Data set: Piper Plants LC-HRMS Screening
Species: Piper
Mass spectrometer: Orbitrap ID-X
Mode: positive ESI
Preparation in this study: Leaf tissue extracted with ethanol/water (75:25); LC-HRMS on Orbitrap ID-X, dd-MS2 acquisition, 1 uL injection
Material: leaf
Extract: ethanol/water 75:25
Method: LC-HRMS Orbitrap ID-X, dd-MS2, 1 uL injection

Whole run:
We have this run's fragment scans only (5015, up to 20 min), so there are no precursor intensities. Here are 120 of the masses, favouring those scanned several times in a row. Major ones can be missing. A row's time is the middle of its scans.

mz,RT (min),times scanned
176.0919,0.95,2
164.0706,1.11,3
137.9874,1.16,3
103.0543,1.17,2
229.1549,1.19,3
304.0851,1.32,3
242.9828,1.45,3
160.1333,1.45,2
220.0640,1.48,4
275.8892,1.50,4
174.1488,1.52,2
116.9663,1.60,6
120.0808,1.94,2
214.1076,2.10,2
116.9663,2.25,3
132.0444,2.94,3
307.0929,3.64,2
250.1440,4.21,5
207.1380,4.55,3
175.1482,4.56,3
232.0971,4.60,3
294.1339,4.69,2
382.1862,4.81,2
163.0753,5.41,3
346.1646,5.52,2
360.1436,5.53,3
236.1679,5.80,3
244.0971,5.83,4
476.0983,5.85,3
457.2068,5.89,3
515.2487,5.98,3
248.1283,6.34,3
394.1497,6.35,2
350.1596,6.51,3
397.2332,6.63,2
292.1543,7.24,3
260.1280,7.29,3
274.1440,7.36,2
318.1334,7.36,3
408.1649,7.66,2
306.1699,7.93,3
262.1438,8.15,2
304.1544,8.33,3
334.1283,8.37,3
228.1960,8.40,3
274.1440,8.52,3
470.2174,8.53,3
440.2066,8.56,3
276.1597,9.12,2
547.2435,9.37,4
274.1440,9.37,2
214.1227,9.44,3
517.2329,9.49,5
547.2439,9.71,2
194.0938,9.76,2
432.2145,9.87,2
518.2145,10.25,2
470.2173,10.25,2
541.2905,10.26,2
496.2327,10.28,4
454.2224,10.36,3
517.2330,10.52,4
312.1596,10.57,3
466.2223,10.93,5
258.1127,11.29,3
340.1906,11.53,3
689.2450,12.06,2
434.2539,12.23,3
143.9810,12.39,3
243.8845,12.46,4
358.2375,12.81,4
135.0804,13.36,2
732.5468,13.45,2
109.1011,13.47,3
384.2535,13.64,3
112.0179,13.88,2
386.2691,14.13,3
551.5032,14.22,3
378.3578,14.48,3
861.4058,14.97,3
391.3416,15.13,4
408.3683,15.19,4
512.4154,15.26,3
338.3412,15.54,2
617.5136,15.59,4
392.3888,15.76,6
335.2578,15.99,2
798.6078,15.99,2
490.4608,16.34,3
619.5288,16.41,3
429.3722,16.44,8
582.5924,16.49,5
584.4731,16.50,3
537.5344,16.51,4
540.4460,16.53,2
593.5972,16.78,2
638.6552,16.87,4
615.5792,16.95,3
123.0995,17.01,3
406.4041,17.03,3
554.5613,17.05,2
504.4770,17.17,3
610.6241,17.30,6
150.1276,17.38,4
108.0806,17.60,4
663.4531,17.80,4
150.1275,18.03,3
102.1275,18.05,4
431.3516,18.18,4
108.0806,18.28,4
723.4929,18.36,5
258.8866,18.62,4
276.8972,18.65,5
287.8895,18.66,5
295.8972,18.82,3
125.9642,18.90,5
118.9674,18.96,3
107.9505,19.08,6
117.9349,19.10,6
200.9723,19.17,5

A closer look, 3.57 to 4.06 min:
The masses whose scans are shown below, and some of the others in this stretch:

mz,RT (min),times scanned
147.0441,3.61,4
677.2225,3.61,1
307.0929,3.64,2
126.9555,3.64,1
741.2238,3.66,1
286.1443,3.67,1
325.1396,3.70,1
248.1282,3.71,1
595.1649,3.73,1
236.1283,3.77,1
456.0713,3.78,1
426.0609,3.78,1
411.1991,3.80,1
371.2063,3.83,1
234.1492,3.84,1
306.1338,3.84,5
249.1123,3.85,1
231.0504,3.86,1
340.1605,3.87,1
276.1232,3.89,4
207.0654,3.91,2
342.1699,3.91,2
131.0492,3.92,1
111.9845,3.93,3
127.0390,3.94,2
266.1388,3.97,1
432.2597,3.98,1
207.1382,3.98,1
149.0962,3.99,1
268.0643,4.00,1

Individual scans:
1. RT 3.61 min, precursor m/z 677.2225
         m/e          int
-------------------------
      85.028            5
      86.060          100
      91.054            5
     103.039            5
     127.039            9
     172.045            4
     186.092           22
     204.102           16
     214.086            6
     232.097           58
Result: Fragments with one fitting formula: 127.039 C6H7O3+, 103.039 C4H7O3+, 91.054 C7H7+, 86.060 C4H8NO+, 85.028 C4H5O2+.

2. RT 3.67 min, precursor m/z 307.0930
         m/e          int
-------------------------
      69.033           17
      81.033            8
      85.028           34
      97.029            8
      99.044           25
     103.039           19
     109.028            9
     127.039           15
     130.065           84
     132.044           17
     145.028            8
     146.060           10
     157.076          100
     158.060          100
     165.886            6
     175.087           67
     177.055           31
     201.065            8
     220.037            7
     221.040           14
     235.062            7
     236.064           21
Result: Ion C14H15N2O6+, likely [M+H]+ of C14H14N2O6; structure open. Confidence 0.74.
Assigned peaks:
- 69.033 C4H5O+
- 81.033 C5H5O+
- 85.028 C4H5O2+
- 97.029 C5H5O2+
- 99.044 C5H7O2+
- 103.039 C4H7O3+
- 109.028 C6H5O2+
- 127.039 C6H7O3+
- 130.065 C9H8N+
- 132.044 C8H6NO+
- 145.028 C9H5O2+
- 146.060 C9H8NO+
- 157.076 C10H9N2+
- 158.060 C10H8NO+
- 175.087 C10H11N2O+
- 177.055 C10H9O3+
- 201.065 C11H9N2O2+

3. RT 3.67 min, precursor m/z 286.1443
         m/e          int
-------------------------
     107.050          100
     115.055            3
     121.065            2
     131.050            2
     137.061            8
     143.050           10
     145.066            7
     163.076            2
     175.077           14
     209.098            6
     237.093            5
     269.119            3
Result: Composition C17H20NO3+; not identified further. Confidence 0.95. Likely class: Isoquinolines and derivatives. This scan alone may not settle the call.
Assigned peaks:
- 107.050 C7H7O+

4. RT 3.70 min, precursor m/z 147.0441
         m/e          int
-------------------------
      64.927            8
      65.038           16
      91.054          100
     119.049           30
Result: Composition C9H7O2+; not identified further. Confidence 1.00.
Assigned peaks:
- 65.038 C5H5+ (loss of C4H2O2)
- 91.054 C7H7+ (loss of C2O2)
- 119.049 C8H7O+ (loss of CO)

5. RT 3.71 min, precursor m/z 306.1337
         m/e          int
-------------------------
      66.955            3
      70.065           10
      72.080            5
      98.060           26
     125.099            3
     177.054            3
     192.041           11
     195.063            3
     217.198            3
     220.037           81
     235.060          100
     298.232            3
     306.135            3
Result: Composition C16H20NO5+; not identified further. Confidence 1.00.
Assigned peaks:
- 70.065 C4H8N+
- 72.080 C4H10N+
- 98.060 C5H8NO+
- 192.041 C10H8O4+•
- 220.037 C11H8O5+•
- 235.060 C12H11O5+ (loss of C4H9N)
- 306.135 precursor

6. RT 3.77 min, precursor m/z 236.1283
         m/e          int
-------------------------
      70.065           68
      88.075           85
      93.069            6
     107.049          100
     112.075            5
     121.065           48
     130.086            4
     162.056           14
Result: Ion C13H18NO3+, likely [M+H]+ of C13H17NO3; structure open. Confidence 0.98. Likely class: Phenols.
Assigned peaks:
- 70.065 C4H8N+
- 88.075 C4H10NO+
- 93.069 C7H9+
- 107.049 C7H7O+
- 112.075 C6H10NO+
- 121.065 C8H9O+
- 130.086 C6H12NO2+
- 162.056 C9H8NO2+ (loss of C4H10O)
Chance of each structure for C13H17NO3 [M+H]+:
- CC1(O)CN(C(=O)CCc2ccccc2O)C1 (0.32)
- O=C(CCc1ccccc1O)N1CCC(O)C1 (0.06)
- N-(3-hydroxycyclobutyl)-3-(2-hydroxyphenyl)propanamide, O=C(CCc1ccccc1O)NC1CC(O)C1 (0.04)
- something else (0.58)

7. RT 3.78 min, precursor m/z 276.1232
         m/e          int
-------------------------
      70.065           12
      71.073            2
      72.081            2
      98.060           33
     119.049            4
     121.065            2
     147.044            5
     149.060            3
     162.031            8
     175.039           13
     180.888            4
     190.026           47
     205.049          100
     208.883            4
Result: Ion C15H18NO4+, likely [M+H]+ of C15H17NO4; structure open. Confidence 0.99.
Assigned peaks:
- 70.065 C4H8N+
- 98.060 C5H8NO+
- 147.044 C9H7O2+
- 175.039 C10H7O3+
- 190.026 C10H6O4+•
- 205.049 C11H9O4+ (loss of C4H9N)
Chance of each structure for C15H17NO4 [M+H]+:
- COc1cc2c(cc1C=CC(=O)N1CCCC1)OCO2 (0.49)
- COc1cc(C=CC(=O)N2CCCC2)cc2c1OCO2 (0.05)
- something else (0.46)

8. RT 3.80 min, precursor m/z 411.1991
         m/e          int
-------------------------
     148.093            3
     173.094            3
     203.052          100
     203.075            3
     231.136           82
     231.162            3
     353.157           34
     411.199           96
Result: Ion C19H32NaO8+, likely [M+Na]+ of C19H32O8; structure open. Confidence 0.98.
Assigned peaks:
- 203.052 C6H12NaO6+
- 231.136 C13H20NaO2+
- 353.157 C16H26NaO7+ (loss of C3H6O)
- 411.199 precursor
Chance of each structure for C19H32O8 [M+Na]+:
- CC(=O)CC(O)C1=C(C)CC(OC2OC(CO)C(O)C(O)C2O)CC1(C)C (in silico) (0.06)
- CC(=O)CCC1=C(C)C(OC2OC(CO)C(O)C(O)C2O)C(O)CC1(C)C (0.03)
- Rehmaionoside C, CC(=O)C=CC1(O)C(C)(C)CCCC1(C)OC1OC(CO)C(O)C(O)C1O (0.03)
- something else (0.88)

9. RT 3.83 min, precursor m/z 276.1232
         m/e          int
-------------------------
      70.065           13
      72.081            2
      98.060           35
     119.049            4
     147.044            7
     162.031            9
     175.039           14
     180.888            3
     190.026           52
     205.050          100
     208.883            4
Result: Ion C15H18NO4+, likely [M+H]+ of C15H17NO4; structure open. Confidence 0.99.
Assigned peaks:
- 70.065 C4H8N+
- 98.060 C5H8NO+
- 119.049 C8H7O+
- 147.044 C9H7O2+
- 175.039 C10H7O3+
- 190.026 C10H6O4+•
- 205.050 C11H9O4+ (loss of C4H9N)
Chance of each structure for C15H17NO4 [M+H]+:
- COc1cc2c(cc1C=CC(=O)N1CCCC1)OCO2 (0.49)
- COc1cc(C=CC(=O)N2CCCC2)cc2c1OCO2 (0.05)
- something else (0.46)

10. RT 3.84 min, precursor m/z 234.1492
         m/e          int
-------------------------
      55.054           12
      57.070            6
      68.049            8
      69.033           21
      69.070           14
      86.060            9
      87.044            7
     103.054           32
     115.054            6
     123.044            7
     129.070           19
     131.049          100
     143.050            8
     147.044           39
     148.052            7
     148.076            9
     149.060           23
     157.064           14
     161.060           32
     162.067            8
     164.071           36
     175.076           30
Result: Composition C14H20NO2+; not identified further. Confidence 1.00.
Assigned peaks:
- 55.054 C4H7+
- 57.070 C4H9+
- 68.049 C4H6N+
- 69.033 C4H5O+
- 69.070 C5H9+
- 86.060 C4H8NO+
- 87.044 C4H7O2+
- 103.054 C8H7+
- 115.054 C9H7+
- 123.044 C7H7O2+
- 129.070 C10H9+
- 131.049 C9H7O+
- 147.044 C9H7O2+ (loss of C5H13N)
- 148.076 C9H10NO+ (loss of C5H10O)
- 149.060 C9H9O2+ (loss of C5H11N)
- 157.064 C11H9O+
- 161.060 C10H9O2+ (loss of C4H11N)
- 164.071 C9H10NO2+ (loss of C5H10)
- 175.076 C11H11O2+ (loss of C3H9N)

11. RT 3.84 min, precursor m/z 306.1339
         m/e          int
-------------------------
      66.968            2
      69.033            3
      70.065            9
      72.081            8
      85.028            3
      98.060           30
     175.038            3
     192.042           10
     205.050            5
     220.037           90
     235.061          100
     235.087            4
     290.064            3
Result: Tentatively COc1c(C=CC(=O)N2CCCC2)cc2c(c1OC)OCO2 or a related isomer (C16H19NO5, [M+H]+). Confidence 0.51.
Assigned peaks:
- 70.065 C4H8N+
- 72.081 C4H10N+
- 98.060 C5H8NO+
- 205.050 C11H9O4+
- 220.037 C11H8O5+•
- 235.061 C12H11O5+ (loss of C4H9N)
Chance of each structure for C16H19NO5 [M+H]+:
- COc1c(C=CC(=O)N2CCCC2)cc2c(c1OC)OCO2 (0.23)
- COc1cc(C=CC(=O)N2CCCC2)c(OC)c2c1OCO2 (0.23)
- something else (0.54)

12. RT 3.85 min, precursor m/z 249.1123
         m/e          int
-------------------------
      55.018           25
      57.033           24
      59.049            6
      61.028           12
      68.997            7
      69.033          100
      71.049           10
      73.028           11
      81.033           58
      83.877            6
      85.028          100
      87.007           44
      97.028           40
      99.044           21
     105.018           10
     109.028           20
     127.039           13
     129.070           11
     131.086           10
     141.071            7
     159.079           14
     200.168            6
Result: Composition C14H17O4+; not identified further. Confidence 0.99.
Assigned peaks:
- 55.018 C3H3O+
- 57.033 C3H5O+
- 59.049 C3H7O+
- 61.028 C2H5O2+
- 68.997 C3HO2+
- 69.033 C4H5O+
- 71.049 C4H7O+
- 73.028 C3H5O2+
- 81.033 C5H5O+
- 85.028 C4H5O2+
- 87.007 C3H3O3+
- 97.028 C5H5O2+
- 99.044 C5H7O2+
- 105.018 C3H5O4+
- 109.028 C6H5O2+
- 127.039 C6H7O3+
- 129.070 C10H9+
- 131.086 C10H11+
- 159.079 C11H11O+ (loss of C3H6O3)

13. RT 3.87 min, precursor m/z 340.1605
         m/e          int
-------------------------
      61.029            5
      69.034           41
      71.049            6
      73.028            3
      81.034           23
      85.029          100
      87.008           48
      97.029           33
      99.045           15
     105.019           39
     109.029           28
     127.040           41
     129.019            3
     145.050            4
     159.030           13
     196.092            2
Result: Ion C13H26NO9+, likely [M+NH4]+ of C13H22O9; structure open. Confidence 0.97.
Assigned peaks:
- 61.029 C2H5O2+
- 69.034 C4H5O+
- 71.049 C4H7O+
- 81.034 C5H5O+
- 85.029 C4H5O2+
- 87.008 C3H3O3+
- 97.029 C5H5O2+
- 99.045 C5H7O2+
- 105.019 C3H5O4+
- 109.029 C6H5O2+
- 127.040 C6H7O3+
- 145.050 C6H9O4+
Chance of each structure for C13H22O9 [M+NH4]+:
- CCCCOC1OC(COC(=O)CC(=O)O)C(O)C(O)C1O (in silico) (0.11)
- CC(C)COC1OC(COC(=O)CC(=O)O)C(O)C(O)C1O (in silico) (0.03)
- something else (0.86)

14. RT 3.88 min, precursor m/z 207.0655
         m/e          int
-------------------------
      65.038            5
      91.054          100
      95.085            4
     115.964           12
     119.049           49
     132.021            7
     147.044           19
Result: Composition C11H11O4+; not identified further. Confidence 1.00. Likely class: Cinnamic acids and derivatives.
Assigned peaks:
- 65.038 C5H5+
- 91.054 C7H7+
- 119.049 C8H7O+ (loss of C3H4O3)
- 147.044 C9H7O2+ (loss of C2H4O2)

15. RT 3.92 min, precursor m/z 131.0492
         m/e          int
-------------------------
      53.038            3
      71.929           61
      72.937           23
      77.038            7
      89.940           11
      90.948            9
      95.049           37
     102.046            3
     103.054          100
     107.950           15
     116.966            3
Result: Composition C9H7O+; not identified further.

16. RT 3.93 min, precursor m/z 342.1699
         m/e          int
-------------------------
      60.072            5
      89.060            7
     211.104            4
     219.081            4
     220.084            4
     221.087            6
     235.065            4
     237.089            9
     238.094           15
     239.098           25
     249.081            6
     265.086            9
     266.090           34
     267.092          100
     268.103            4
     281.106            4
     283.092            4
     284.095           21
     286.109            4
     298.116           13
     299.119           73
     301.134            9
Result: Best ion formula, uncertain: C20H24NO4+. Some main peaks are unassigned, so the spectrum may be mixed.

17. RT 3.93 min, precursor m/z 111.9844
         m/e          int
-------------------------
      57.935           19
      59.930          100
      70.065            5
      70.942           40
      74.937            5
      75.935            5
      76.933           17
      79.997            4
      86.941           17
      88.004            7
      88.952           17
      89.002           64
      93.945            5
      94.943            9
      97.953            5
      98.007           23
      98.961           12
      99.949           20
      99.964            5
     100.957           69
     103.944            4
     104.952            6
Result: Likely inorganic or metal-containing ion. Confidence 0.80.

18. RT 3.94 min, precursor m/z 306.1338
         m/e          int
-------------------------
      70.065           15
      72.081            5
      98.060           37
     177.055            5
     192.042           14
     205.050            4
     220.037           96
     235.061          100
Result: Composition C16H20NO5+; not identified further. Confidence 1.00.
Assigned peaks:
- 70.065 C4H8N+
- 72.081 C4H10N+
- 98.060 C5H8NO+
- 177.055 C10H9O3+
- 192.042 C10H8O4+•
- 220.037 C11H8O5+•
- 235.061 C12H11O5+ (loss of C4H9N)

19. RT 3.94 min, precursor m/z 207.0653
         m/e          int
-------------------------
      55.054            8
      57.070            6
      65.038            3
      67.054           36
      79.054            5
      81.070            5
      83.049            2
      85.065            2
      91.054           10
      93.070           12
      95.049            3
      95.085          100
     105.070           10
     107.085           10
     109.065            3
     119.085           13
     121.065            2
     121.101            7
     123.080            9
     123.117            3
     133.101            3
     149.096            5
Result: Composition C11H11O4+; not identified further.

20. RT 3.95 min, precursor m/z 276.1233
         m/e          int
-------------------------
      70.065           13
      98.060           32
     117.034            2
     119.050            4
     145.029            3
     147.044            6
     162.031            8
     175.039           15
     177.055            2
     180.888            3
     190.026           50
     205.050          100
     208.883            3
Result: Ion C15H18NO4+, likely [M+H]+ of C15H17NO4; structure open. Confidence 0.99.
Assigned peaks:
- 70.065 C4H8N+
- 98.060 C5H8NO+
- 119.050 C8H7O+
- 147.044 C9H7O2+
- 175.039 C10H7O3+
- 190.026 C10H6O4+•
- 205.050 C11H9O4+ (loss of C4H9N)
Chance of each structure for C15H17NO4 [M+H]+:
- COc1cc2c(cc1C=CC(=O)N1CCCC1)OCO2 (0.49)
- COc1cc(C=CC(=O)N2CCCC2)cc2c1OCO2 (0.05)
- something else (0.46)

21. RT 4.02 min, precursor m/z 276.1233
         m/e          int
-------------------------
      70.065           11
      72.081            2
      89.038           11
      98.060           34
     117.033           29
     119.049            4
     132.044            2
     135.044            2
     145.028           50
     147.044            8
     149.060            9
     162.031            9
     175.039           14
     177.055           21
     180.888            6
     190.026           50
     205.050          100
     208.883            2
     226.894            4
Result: Composition C15H18NO4+; not identified further. Confidence 1.00.
Assigned peaks:
- 70.065 C4H8N+
- 89.038 C7H5+
- 98.060 C5H8NO+
- 117.033 C8H5O+
- 145.028 C9H5O2+
- 147.044 C9H7O2+
- 149.060 C9H9O2+
- 175.039 C10H7O3+
- 177.055 C10H9O3+ (loss of C5H9NO)
- 190.026 C10H6O4+•
- 205.050 C11H9O4+ (loss of C4H9N)

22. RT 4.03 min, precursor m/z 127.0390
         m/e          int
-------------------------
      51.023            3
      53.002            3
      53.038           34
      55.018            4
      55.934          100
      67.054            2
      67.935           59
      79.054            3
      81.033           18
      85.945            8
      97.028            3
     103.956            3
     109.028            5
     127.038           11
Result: Composition C6H7O3+; not identified further. Possibly formed in the source. Some main peaks are unassigned, so the spectrum may be mixed.

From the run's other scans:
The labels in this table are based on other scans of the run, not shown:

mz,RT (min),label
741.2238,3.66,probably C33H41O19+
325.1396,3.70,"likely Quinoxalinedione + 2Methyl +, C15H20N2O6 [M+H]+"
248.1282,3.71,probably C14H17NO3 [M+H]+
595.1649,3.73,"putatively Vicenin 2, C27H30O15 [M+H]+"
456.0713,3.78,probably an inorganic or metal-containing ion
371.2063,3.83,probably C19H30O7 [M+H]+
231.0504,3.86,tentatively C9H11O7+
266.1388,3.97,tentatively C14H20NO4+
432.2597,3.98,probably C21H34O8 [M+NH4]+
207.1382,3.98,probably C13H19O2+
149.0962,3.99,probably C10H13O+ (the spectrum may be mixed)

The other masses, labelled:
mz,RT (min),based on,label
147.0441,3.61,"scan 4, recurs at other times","C9H7O2+ (perhaps background, or a peak's tail)"
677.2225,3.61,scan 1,unlabelled
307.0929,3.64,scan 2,probably C14H14N2O6 [M+H]+
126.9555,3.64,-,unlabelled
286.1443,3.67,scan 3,probably C17H20NO3+
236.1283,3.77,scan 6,probably C13H17NO3 [M+H]+
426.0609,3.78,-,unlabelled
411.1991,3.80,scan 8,probably C19H32O8 [M+Na]+
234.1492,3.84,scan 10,C14H20NO2+
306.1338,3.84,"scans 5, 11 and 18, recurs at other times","tentatively COc1c(C=CC(=O)N2CCCC2)cc2c(c1OC)OCO2 or an isomer, C16H19NO5 [M+H]+ (perhaps background, or a peak's tail)"
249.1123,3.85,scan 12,C14H17O4+
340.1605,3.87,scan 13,probably C13H22O9 [M+NH4]+
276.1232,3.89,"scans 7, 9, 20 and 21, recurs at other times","probably C15H17NO4 [M+H]+ (perhaps background, or a peak's tail)"
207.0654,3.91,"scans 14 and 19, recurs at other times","C11H11O4+ (perhaps background, or a peak's tail)"
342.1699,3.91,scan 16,tentatively C20H24NO4+ (the spectrum may be mixed)
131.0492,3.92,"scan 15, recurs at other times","probably C9H7O+ (perhaps background, or a peak's tail)"
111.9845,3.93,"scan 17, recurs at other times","probably an inorganic or metal-containing ion (perhaps background, or a peak's tail)"
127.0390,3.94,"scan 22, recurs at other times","probably C6H7O3+ (the spectrum may be mixed) (perhaps background, or a peak's tail)"
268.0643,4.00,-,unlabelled